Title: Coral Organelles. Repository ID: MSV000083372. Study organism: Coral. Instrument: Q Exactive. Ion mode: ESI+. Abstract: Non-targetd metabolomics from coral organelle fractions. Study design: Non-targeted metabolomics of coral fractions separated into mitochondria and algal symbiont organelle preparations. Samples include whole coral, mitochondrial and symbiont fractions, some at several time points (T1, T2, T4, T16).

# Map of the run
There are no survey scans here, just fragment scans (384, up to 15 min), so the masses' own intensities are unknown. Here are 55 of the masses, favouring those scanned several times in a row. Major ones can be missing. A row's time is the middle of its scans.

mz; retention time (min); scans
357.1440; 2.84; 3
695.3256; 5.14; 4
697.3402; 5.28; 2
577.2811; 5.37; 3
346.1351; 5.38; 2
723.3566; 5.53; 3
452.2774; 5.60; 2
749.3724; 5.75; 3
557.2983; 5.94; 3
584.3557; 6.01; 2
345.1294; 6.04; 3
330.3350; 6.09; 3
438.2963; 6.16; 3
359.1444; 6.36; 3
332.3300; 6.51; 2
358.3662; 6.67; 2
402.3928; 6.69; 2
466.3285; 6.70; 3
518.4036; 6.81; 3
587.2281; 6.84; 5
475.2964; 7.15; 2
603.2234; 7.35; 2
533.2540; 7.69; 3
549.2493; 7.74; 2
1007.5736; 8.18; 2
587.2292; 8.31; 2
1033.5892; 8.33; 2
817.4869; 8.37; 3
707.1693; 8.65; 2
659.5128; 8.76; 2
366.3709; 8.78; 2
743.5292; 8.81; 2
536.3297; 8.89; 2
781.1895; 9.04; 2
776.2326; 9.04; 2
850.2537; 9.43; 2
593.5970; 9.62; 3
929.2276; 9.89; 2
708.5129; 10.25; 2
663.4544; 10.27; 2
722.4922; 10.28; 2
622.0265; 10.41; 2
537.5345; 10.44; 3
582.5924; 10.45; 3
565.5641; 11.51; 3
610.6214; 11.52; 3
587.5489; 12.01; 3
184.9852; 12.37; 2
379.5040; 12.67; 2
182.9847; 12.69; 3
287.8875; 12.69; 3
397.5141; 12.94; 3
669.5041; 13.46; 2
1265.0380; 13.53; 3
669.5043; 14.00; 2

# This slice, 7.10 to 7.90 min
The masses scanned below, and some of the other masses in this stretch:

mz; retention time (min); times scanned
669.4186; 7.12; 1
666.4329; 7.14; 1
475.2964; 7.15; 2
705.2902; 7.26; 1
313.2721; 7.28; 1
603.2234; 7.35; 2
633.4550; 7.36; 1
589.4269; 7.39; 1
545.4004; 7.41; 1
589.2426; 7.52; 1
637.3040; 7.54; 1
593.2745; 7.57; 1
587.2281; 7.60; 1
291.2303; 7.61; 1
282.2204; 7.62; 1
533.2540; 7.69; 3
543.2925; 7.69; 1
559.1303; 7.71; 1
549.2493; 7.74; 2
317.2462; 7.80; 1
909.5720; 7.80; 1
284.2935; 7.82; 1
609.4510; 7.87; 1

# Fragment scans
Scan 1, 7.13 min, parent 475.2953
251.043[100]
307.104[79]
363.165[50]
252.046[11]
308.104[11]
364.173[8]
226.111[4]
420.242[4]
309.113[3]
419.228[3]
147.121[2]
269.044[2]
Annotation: Ion formula probably C28H44O4P+. This scan alone may not settle the call. Some main peaks are unassigned, so the spectrum may be mixed.

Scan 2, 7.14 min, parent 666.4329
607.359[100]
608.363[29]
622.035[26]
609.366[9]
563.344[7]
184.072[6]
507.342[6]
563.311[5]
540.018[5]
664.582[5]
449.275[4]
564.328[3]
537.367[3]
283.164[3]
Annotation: [M+Na]+ of C38H61NO7; a weak lead is CCC=CCC=CCC=CCC=CCC=CCC=CCC=CCCCCCC(=O)OCC(O)COC(OCC[N+](C)(C)C)C(=O)[O-] or something close to it. This ion alone may not settle the call. (p = 0.67).
Assigned peaks:
- 607.359: C35H52NaO7+

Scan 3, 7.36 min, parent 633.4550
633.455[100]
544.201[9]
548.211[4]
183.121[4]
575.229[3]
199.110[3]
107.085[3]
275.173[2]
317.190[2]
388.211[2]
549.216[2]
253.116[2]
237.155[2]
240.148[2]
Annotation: Low-mass fragments fit 107.085 C8H11+.

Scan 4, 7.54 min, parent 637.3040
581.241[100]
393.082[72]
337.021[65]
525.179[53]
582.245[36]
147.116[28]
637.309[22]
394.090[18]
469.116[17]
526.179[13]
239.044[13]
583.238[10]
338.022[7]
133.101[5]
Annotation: Ion formula probably C33H51O8P2+.

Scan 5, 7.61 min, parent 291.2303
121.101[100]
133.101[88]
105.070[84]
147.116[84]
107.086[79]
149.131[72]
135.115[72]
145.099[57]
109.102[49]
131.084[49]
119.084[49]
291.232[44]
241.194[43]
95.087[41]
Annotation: Low-mass fragments fit 147.116 C11H15+, 133.101 C10H13+, 121.101 C9H13+, 107.086 C8H11+.

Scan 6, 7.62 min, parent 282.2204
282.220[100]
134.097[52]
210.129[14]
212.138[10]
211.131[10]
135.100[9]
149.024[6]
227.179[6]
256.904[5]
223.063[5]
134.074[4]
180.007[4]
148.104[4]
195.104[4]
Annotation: Ion formula probably C20H28N+. This scan alone may not settle the call. (p = 0.61).
Assigned peaks:
- 134.097: C9H12N+
- 227.179: C17H23+
- 282.220: C20H28N+ precursor
Possible structures for C20H27N [M+H]+ (probability):
- N-phenyl-4-(2,4,4-trimethylpentan-2-yl)aniline, CC(C)(C)CC(C)(C)c1ccc(Nc2ccccc2)cc1: 0.14
- something else: 0.86

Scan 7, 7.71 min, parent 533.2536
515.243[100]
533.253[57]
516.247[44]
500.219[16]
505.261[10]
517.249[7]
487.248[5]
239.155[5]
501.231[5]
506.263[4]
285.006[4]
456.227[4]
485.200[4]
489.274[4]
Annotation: Ion formula probably C33H33N4O3+. (p = 0.60).
Assigned peaks:
- 239.155: C16H19N2+
- 487.248: C32H31N4O+
- 505.261: C32H33N4O2+
- 515.243: C33H31N4O2+
- 533.253: C33H33N4O3+ precursor

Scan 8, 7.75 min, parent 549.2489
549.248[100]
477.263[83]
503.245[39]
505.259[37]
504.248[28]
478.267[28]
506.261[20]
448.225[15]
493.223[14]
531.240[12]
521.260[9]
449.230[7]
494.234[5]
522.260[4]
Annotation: C33H33N4O4+; most likely C33H32N4O4 as [M+H]+. No structure assigned. (p = 0.79).
Assigned peaks:
- 477.263: C31H33N4O+
- 493.223: C30H29N4O3+
- 494.234: C32H32NO4+
- 503.245: C32H31N4O2+
- 505.259: C32H33N4O2+
- 531.240: C33H31N4O3+
- 549.248: C33H33N4O4+ precursor
Possible structures for C33H32N4O4 [M+H]+ (probability):
- C=Cc1c(C)c2cc3nc4c5c6nc(cc7[nH]c(cc1[nH]2)c(C)c7CC)C(C)=C6C(=O)OC5(O)C(=O)CCC4C3C: 0.10
- C=CC1=C(C)c2cc3[nH]c(c4c5[nH]c(cc6nc(cc1n2)C(C)=C6CC)c(C)c5C(=O)OC4=O)C(CCC=O)C3C (in silico): 0.09
- something else: 0.81

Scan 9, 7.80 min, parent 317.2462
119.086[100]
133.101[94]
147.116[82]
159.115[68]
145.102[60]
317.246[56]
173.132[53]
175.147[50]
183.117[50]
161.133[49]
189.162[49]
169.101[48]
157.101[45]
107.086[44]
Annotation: Ion formula probably C21H33O2+. This scan alone may not settle the call. (p = 0.70).
Assigned peaks:
- 107.086: C8H11+
- 119.086: C9H11+
- 133.101: C10H13+
- 145.102: C11H13+
- 147.116: C11H15+
- 157.101: C12H13+
- 161.133: C12H17+
- 169.101: C13H13+
- 175.147: C13H19+
- 317.246: C21H33O2+ precursor

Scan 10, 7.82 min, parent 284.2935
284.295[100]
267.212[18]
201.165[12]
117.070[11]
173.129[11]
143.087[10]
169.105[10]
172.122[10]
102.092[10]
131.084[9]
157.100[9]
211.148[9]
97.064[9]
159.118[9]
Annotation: Low-mass fragments fit 102.092 C5H12NO+.

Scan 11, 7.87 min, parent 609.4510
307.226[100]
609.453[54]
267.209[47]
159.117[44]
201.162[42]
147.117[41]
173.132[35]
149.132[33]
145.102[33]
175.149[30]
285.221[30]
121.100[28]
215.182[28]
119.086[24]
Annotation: Ion formula probably C39H61O5+.
Assigned peaks:
- 119.086: C9H11+
- 145.102: C11H13+
- 147.117: C11H15+
- 149.132: C11H17+
- 159.117: C12H15+
- 173.132: C13H17+
- 175.149: C13H19+
- 285.221: C20H29O+
- 307.226: C19H31O3+
- 609.453: C39H61O5+ precursor

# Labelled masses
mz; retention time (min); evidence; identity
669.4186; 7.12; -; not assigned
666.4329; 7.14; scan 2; tentatively CCC=CCC=CCC=CCC=CCC=CCC=CCC=CCCCCCC(=O)OCC(O)COC(OCC[N+](C)(C)C)C(=O)[O-] or an isomer, C38H61NO7 [M+Na]+
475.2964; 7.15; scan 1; tentatively C28H44O4P+ (the spectrum may be mixed)
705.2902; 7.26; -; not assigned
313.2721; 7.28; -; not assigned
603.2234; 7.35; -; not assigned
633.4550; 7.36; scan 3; not assigned
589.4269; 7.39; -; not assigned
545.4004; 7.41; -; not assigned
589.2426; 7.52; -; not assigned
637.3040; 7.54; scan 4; tentatively C33H51O8P2+
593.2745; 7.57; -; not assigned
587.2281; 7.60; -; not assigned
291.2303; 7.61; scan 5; not assigned
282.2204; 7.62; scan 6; tentatively C20H28N+
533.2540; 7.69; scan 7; tentatively C33H33N4O3+
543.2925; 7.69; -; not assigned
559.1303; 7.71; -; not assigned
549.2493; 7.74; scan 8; probably C33H32N4O4 [M+H]+
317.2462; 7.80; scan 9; tentatively C21H33O2+
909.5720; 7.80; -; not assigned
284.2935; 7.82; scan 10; not assigned
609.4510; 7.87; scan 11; tentatively C39H61O5+